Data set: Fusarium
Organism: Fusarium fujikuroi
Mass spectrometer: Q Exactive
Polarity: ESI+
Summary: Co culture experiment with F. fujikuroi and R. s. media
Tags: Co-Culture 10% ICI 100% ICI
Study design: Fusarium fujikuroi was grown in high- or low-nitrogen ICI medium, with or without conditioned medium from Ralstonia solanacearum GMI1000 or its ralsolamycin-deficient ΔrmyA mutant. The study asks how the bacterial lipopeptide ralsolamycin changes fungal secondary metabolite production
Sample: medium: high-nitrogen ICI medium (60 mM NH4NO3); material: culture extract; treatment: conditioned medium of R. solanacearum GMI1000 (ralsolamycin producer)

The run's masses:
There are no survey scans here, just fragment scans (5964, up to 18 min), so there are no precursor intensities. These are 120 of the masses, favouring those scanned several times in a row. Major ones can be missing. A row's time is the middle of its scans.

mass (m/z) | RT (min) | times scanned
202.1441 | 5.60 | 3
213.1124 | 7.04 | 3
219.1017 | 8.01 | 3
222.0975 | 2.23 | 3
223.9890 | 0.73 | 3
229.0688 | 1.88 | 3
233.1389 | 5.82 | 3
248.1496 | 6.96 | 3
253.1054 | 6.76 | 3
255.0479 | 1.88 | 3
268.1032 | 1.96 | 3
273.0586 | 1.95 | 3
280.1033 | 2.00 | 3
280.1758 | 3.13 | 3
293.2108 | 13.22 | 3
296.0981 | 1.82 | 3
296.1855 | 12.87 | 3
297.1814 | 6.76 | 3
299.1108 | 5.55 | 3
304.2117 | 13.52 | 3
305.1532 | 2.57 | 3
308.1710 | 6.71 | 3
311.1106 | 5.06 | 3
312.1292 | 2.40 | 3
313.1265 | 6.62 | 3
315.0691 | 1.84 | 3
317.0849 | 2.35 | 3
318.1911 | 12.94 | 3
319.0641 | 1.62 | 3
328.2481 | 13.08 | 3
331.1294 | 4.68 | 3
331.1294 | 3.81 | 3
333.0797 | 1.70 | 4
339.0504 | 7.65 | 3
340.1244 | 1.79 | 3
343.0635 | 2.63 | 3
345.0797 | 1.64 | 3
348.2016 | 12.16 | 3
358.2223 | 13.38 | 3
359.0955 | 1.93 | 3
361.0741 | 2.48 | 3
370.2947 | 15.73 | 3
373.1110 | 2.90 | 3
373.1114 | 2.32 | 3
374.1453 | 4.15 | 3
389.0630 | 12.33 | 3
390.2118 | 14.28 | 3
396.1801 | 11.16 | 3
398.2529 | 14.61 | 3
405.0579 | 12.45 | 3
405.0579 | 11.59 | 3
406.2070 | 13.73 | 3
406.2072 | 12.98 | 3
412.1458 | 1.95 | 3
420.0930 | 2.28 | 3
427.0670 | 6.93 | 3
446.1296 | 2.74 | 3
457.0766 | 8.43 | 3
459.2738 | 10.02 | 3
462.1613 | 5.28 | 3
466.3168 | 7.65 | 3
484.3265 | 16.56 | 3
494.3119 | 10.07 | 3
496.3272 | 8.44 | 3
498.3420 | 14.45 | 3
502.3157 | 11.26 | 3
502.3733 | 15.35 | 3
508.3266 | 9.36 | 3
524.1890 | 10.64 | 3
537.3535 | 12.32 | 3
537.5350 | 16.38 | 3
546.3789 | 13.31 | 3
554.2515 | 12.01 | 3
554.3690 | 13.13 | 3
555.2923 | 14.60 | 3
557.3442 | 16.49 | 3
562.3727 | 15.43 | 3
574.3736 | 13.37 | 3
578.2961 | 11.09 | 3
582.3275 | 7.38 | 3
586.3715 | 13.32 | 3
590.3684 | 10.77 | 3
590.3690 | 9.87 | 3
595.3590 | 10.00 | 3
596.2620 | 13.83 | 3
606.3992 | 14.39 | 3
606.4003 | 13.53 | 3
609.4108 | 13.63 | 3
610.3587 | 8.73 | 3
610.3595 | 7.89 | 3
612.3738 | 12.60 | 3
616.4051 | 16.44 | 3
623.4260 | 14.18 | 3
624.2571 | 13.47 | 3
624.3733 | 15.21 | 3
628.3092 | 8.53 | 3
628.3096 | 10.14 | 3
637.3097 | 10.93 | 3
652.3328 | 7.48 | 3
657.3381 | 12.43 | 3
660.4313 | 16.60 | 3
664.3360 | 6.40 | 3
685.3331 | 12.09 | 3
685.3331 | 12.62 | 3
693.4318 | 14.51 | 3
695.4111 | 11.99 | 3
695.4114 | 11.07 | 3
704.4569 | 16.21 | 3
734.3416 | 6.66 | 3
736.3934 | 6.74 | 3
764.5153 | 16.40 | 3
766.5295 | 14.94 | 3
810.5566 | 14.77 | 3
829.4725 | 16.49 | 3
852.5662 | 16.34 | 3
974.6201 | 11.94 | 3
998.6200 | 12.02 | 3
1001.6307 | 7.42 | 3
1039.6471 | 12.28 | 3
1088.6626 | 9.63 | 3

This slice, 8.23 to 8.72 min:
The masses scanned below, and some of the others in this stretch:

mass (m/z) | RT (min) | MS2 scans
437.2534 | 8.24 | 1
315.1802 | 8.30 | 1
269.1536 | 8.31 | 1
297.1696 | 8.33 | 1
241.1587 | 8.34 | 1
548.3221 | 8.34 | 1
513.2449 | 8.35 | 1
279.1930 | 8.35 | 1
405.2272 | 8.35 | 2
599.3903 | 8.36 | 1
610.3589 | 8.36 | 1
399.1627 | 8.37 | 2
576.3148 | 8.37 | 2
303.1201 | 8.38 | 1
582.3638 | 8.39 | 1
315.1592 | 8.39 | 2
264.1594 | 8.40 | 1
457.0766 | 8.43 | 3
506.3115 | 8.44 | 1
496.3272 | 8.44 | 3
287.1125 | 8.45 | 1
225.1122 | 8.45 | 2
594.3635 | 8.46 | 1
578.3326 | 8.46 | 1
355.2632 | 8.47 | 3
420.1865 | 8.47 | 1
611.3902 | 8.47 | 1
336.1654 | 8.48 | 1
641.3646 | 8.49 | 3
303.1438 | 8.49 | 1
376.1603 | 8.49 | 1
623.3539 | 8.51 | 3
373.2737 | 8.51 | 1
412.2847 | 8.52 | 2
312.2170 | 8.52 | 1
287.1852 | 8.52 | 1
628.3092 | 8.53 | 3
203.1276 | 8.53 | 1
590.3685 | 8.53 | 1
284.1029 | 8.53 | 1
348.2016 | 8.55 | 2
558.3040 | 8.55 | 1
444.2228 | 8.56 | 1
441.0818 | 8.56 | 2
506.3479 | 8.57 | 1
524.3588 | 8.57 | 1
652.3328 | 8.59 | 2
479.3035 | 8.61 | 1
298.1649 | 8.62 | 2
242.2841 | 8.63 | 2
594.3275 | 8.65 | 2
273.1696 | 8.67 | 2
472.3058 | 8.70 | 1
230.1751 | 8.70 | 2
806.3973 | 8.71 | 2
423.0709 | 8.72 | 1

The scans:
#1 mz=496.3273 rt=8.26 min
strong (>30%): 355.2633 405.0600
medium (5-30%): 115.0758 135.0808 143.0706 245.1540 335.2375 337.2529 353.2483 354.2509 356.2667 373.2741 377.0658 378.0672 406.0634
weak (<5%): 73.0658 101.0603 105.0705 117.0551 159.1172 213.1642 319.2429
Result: Likely formula C27H42O7 ([M+NH4]+, ion C27H46NO7+). A better scan would help confirm this.
Peaks: 73.0658 C4H9O+; 101.0603 C5H9O2+; 115.0758 C6H11O2+; 135.0808 C9H11O+; 245.1540 C16H21O2+; 335.2375 C24H31O+; 337.2529 C24H33O+; 353.2483 C24H33O2+; 354.2509 C16H36NO7+; 355.2633 C24H35O2+; 373.2741 C24H37O3+

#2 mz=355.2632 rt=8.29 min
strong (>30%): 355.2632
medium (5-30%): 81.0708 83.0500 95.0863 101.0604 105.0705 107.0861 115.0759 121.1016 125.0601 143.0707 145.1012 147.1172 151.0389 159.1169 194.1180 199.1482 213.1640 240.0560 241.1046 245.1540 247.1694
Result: Ion formula C24H35O2+; adduct and structure open.
Peaks: 81.0708 C6H9+; 83.0500 C5H7O+; 95.0863 C7H11+; 101.0604 C5H9O2+; 105.0705 C8H9+; 107.0861 C8H11+; 115.0759 C6H11O2+; 121.1016 C9H13+; 125.0601 C7H9O2+; 145.1012 C11H13+; 147.1172 C11H15+; 159.1169 C12H15+; 199.1482 C15H19+; 213.1640 C16H21+; 245.1540 C16H21O2+; 247.1694 C16H23O2+; 355.2632 C24H35O2+ precursor

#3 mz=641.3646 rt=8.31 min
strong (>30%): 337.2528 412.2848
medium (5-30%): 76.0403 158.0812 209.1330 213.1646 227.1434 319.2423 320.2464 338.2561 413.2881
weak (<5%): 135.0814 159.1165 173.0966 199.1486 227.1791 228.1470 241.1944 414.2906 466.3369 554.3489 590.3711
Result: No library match. Tentative formulas, best first: C32H53N2O11+ 0.10.

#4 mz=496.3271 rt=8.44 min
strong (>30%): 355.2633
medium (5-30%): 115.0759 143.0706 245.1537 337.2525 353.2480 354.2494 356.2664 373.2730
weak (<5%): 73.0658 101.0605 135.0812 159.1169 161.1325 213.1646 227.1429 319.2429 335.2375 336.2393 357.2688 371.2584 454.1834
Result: Likely formula C27H42O7 ([M+NH4]+, ion C27H46NO7+). A better scan would help confirm this.
Peaks: 101.0605 C5H9O2+; 115.0759 C6H11O2+; 245.1537 C16H21O2+; 335.2375 C24H31O+; 337.2525 C24H33O+; 353.2480 C24H33O2+; 354.2494 C16H36NO7+; 355.2633 C24H35O2+

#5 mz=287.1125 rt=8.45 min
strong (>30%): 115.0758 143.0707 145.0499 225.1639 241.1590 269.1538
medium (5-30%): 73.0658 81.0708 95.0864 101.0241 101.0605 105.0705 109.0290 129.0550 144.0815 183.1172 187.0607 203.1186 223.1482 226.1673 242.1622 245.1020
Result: Ion formula probably C13H19O7+.
Peaks: 73.0658 C4H9O+; 81.0708 C6H9+; 95.0864 C7H11+; 101.0241 C4H5O3+; 101.0605 C5H9O2+; 105.0705 C8H9+; 109.0290 C6H5O2+; 115.0758 C6H11O2+; 129.0550 C6H9O3+; 145.0499 C6H9O4+; 187.0607 C8H11O5+; 245.1020 C11H17O6+ (C2H2O lost)

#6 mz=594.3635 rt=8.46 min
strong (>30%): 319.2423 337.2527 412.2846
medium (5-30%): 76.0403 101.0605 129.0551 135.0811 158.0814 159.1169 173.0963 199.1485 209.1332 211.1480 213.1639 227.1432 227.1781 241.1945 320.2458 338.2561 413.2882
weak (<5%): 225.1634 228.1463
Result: Likely formula C32H51NO9 ([M+H]+, ion C32H52NO9+).
Peaks: 76.0403 C2H6NO2+; 101.0605 C5H9O2+; 129.0551 C6H9O3+; 135.0811 C9H11O+; 158.0814 C7H12NO3+; 159.1169 C12H15+; 173.0963 C12H13O+; 199.1485 C15H19+; 209.1332 C16H17+; 211.1480 C16H19+; 213.1639 C16H21+; 227.1432 C16H19O+; 319.2423 C24H31+; 337.2527 C24H33O+; 412.2846 C26H38NO3+

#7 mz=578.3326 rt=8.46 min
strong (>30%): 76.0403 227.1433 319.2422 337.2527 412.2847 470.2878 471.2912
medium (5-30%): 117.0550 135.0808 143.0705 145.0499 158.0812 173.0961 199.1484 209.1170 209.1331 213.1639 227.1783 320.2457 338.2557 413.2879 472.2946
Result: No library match. No formula scored well. Small ions: 135.0808 C9H11O+, 117.0550 C5H9O3+.

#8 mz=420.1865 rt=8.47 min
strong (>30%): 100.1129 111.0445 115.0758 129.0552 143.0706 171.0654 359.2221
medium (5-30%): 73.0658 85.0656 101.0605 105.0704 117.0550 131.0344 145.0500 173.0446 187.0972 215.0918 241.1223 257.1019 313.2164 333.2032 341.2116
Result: Ion formula probably C18H30NO10+.
Peaks: 73.0658 C4H9O+; 85.0656 C5H9O+; 101.0605 C5H9O2+; 105.0704 C8H9+; 111.0445 C6H7O2+; 115.0758 C6H11O2+; 117.0550 C5H9O3+; 129.0552 C6H9O3+; 131.0344 C5H7O4+; 145.0500 C6H9O4+; 171.0654 C8H11O4+; 173.0446 C7H9O5+; 187.0972 C9H15O4+; 215.0918 C10H15O5+; 241.1223 C16H17O2+; 257.1019 C12H17O6+

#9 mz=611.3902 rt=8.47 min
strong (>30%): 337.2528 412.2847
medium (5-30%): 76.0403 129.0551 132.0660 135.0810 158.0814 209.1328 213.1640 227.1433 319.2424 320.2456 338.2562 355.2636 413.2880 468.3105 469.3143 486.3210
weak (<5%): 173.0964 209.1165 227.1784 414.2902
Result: Appears at about the same time as scan 6, and together they fit one molecule, C32H51NO9, as [M+H]+ there and [M+NH4]+ here. So this ion is probably C32H55N2O9+.
Peaks: 76.0403 C2H6NO2+; 129.0551 C6H9O3+; 132.0660 C5H10NO3+; 135.0810 C9H11O+; 158.0814 C7H12NO3+; 173.0964 C12H13O+; 209.1328 C16H17+; 213.1640 C16H21+; 227.1433 C16H19O+; 319.2424 C24H31+; 355.2636 C24H35O2+; 412.2847 C23H40O6+•

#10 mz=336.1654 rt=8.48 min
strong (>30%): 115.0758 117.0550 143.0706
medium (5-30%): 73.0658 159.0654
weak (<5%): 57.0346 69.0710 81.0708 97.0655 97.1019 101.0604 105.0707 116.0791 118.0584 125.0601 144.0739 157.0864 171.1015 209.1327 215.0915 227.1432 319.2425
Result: Likely formula C14H22O8 ([M+NH4]+, ion C14H26NO8+).
Peaks: 73.0658 C4H9O+; 115.0758 C6H11O2+; 117.0550 C5H9O3+; 159.0654 C7H11O4+

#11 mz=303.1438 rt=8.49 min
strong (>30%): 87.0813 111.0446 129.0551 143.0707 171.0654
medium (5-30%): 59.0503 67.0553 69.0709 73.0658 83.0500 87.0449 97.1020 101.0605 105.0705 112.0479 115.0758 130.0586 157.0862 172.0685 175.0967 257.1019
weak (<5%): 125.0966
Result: Ion formula probably C14H23O7+. Another ion of the same compound would help confirm this.
Peaks: 59.0503 C3H7O+; 67.0553 C5H7+; 69.0709 C5H9+; 73.0658 C4H9O+; 83.0500 C5H7O+; 87.0449 C4H7O2+; 87.0813 C5H11O+; 97.1020 C7H13+; 101.0605 C5H9O2+; 105.0705 C8H9+; 111.0446 C6H7O2+; 115.0758 C6H11O2+; 125.0966 C8H13O+; 129.0551 C6H9O3+; 157.0862 C8H13O3+; 171.0654 C8H11O4+; 175.0967 C8H15O4+; 257.1019 C12H17O6+ (C2H6O lost)

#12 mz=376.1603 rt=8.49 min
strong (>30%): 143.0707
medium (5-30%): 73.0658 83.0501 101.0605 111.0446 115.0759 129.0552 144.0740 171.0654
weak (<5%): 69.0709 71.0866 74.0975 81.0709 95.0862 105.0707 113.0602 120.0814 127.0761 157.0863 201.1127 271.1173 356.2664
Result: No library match. Tentative formulas, best first: C16H26NO9+ 0.78. If right, neutral C16H22O9, [M+NH4]+. If C16H26NO9+: peaks explained: 171.0654 C8H11O4+, 129.0552 C6H9O3+, 115.0759 C6H11O2+, 111.0446 C6H7O2+, 105.0707 C8H9+, 101.0605 C5H9O2+, 83.0501 C5H7O+, 73.0658 C4H9O+.

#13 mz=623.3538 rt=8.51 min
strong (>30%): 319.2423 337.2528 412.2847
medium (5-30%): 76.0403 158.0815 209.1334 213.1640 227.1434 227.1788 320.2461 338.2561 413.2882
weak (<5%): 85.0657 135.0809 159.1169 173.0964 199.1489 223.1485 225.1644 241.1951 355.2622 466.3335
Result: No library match. Tentative formulas, best first: C32H51N2O10+ 0.18. Small ions: 158.0815 C7H12NO3+.

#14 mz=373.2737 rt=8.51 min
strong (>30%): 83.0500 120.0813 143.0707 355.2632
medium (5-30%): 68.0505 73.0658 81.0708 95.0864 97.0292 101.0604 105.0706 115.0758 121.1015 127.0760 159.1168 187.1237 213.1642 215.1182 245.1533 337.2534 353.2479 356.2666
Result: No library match. No formula scored well. Small ions: 159.1168 C12H15+, 127.0760 C7H11O2+, 121.1015 C9H13+, 120.0813 C8H10N+, 115.0758 C6H11O2+, 105.0706 C8H9+, 101.0604 C5H9O2+, 97.0292 C5H5O2+, 95.0864 C7H11+, 83.0500 C5H7O+, 81.0708 C6H9+.

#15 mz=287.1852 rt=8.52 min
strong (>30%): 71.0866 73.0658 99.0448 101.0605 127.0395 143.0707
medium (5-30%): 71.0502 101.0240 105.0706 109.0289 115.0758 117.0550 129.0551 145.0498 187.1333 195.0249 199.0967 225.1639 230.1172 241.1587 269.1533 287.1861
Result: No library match. No formula scored well. Small ions: 129.0551 C6H9O3+, 127.0395 C6H7O3+, 117.0550 C5H9O3+, 115.0758 C6H11O2+, 105.0706 C8H9+, 101.0605 C5H9O2+, 101.0240 C4H5O3+, 99.0448 C5H7O2+.

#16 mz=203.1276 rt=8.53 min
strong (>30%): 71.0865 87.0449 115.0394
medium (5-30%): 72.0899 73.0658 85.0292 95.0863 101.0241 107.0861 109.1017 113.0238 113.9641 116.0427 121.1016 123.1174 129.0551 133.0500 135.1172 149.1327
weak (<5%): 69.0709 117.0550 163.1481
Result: Likely formula C10H18O4 ([M+H]+, ion C10H19O4+).
Peaks: 71.0865 C5H11+; 73.0658 C4H9O+; 85.0292 C4H5O2+; 87.0449 C4H7O2+; 95.0863 C7H11+; 101.0241 C4H5O3+; 107.0861 C8H11+; 109.1017 C8H13+ (C2H6O4 lost); 115.0394 C5H7O3+ (C5H12O lost); 117.0550 C5H9O3+ (C5H10O lost); 121.1016 C9H13+; 123.1174 C9H15+ (CH4O4 lost); 129.0551 C6H9O3+ (C4H10O lost); 133.0500 C5H9O4+ (C5H10 lost)

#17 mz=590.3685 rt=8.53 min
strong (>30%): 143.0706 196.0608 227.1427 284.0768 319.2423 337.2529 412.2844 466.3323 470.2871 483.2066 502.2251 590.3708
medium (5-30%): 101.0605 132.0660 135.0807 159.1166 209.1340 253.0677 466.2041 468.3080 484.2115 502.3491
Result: Likely formula C33H51NO8 ([M+H]+, ion C33H52NO8+). A better scan would help confirm this.
Peaks: 101.0605 C5H9O2+; 132.0660 C5H10NO3+; 135.0807 C9H11O+; 159.1166 C12H15+; 196.0608 C9H10NO4+; 209.1340 C16H17+; 284.0768 C12H14NO7+; 319.2423 C24H31+; 337.2529 C24H33O+; 412.2844 C26H38NO3+; 466.3323 C30H44NO3+; 468.3080 C26H44O7+•; 470.2871 C25H42O8+•; 590.3708 C33H52NO8+ precursor

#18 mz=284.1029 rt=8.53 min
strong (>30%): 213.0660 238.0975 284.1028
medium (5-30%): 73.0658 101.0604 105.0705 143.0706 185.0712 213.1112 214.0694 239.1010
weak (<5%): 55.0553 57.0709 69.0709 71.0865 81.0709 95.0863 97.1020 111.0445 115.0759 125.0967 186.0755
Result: Likely formula C15H13N3O3 ([M+H]+, ion C15H14N3O3+).
Peaks: 101.0604 C5H9O2+; 105.0705 C8H9+; 185.0712 C11H9N2O+ (C4H5NO2 lost); 213.0660 C12H9N2O2+ (C3H5NO lost); 238.0975 C14H12N3O+ (CH2O2 lost); 284.1028 C15H14N3O3+ precursor
Ranked candidates for C15H13N3O3 [M+H]+: 2-(9H-pyrido[3,4-b]indole-3-carbonylamino)propanoic acid, CC(NC(=O)c1cc2c(cn1)[nH]c1ccccc12)C(=O)O (0.28); CC(NC(=O)c1nccc2c1[nH]c1ccccc12)C(=O)O (in silico) (0.05); none of these (0.67)

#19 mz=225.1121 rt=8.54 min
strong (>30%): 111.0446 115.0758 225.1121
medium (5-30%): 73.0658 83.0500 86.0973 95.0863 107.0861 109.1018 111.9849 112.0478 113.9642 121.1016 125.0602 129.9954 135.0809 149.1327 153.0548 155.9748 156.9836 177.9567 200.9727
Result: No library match. No formula scored well. Small ions: 149.1327 C11H17+, 135.0809 C9H11O+, 125.0602 C7H9O2+, 121.1016 C9H13+, 115.0758 C6H11O2+, 111.0446 C6H7O2+, 109.1018 C8H13+, 107.0861 C8H11+, 95.0863 C7H11+, 86.0973 C5H12N+, 83.0500 C5H7O+.

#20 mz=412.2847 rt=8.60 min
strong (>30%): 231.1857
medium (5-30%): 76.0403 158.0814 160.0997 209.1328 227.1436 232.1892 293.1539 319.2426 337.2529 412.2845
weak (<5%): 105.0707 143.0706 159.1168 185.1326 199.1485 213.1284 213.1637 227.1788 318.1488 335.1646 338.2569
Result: Ion formula probably C26H38NO3+. Another ion of the same compound would help confirm this. Much of the strong signal is not assigned to this ion.

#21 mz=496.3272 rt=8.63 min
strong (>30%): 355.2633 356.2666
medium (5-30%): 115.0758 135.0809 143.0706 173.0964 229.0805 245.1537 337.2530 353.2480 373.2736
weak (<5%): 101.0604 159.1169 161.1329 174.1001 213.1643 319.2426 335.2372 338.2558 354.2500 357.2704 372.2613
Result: Ion formula probably C27H46NO7+. Another ion of the same compound would help confirm this.
Peaks: 115.0758 C6H11O2+; 135.0809 C9H11O+; 173.0964 C12H13O+; 213.1643 C16H21+; 245.1537 C16H21O2+; 319.2426 C24H31+; 337.2530 C24H33O+; 353.2480 C24H33O2+; 354.2500 C16H36NO7+; 355.2633 C24H35O2+; 373.2736 C24H37O3+

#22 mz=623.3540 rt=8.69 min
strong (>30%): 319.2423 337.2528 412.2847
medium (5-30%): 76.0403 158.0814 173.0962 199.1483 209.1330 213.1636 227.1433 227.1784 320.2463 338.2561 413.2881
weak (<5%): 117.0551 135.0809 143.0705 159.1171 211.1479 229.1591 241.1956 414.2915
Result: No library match. Tentative formulas, best first: C32H51N2O10+ 0.14.

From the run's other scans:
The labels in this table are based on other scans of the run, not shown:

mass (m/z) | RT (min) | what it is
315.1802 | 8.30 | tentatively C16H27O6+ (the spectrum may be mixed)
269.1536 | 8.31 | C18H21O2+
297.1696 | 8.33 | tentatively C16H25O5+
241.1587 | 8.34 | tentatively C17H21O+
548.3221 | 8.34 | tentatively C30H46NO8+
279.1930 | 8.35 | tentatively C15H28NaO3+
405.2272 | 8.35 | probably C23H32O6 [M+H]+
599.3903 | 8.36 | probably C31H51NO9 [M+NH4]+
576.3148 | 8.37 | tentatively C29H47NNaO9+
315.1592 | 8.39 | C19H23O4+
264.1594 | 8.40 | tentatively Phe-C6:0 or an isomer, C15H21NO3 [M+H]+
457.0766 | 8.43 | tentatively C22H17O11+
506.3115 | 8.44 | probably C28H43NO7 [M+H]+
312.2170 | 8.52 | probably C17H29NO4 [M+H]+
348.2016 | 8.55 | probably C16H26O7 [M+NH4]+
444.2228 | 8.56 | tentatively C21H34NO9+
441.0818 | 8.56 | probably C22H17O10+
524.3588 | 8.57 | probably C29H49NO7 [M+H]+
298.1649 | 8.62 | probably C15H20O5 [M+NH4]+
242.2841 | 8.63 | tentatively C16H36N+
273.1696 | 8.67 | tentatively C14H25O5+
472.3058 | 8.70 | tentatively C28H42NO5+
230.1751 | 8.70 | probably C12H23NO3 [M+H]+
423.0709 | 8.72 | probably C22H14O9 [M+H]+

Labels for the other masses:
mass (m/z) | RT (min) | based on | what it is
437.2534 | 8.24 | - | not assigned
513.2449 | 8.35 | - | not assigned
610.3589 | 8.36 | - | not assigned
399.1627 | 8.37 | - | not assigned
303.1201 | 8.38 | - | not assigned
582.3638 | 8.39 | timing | probably [M+H]+ of the molecule that gives 599.3903 (C31H51NO9)
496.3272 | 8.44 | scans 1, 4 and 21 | probably C27H42O7 [M+NH4]+
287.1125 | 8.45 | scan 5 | tentatively C13H19O7+
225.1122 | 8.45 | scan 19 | not assigned
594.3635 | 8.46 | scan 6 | probably C32H51NO9 [M+H]+
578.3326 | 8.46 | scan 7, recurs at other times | not assigned (perhaps background, or a peak's tail)
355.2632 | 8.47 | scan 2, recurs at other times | C24H35O2+ (perhaps background, or a peak's tail)
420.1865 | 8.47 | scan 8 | tentatively C18H30NO10+
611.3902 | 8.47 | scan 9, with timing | probably [M+NH4]+ of the molecule that gives 594.3635 (C32H51NO9)
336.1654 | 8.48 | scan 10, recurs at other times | probably C14H22O8 [M+NH4]+ (perhaps background, or a peak's tail)
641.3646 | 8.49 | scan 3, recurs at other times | not assigned (perhaps background, or a peak's tail)
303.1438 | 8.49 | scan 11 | tentatively C14H23O7+
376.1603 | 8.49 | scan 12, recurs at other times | not assigned (perhaps background, or a peak's tail)
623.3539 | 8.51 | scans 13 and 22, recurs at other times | not assigned (perhaps background, or a peak's tail)
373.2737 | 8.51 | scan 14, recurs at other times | not assigned (perhaps background, or a peak's tail)
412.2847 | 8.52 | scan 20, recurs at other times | tentatively C26H38NO3+ (the spectrum may be mixed) (perhaps background, or a peak's tail)
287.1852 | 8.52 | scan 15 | not assigned
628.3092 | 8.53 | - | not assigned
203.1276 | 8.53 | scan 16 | probably C10H18O4 [M+H]+
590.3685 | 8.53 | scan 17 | probably C33H51NO8 [M+H]+
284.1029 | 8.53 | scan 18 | probably C15H13N3O3 [M+H]+
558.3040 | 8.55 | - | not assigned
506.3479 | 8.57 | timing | probably [M+H-H2O]+ of the molecule that gives 524.3588 (C29H49NO7)
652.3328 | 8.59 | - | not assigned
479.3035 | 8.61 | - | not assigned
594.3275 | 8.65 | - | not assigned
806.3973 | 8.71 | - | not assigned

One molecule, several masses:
- At 8.36 min, 2 masses probably come from one molecule, C31H51NO9: 599.3903 [M+NH4]+ and 582.3638 [M+H]+.
- At 8.46 min, 2 masses probably come from one molecule, C32H51NO9: 594.3635 [M+H]+ and 611.3902 [M+NH4]+.
- At 8.57 min, 2 masses probably come from one molecule, C29H49NO7: 524.3588 [M+H]+ and 506.3479 [M+H-H2O]+.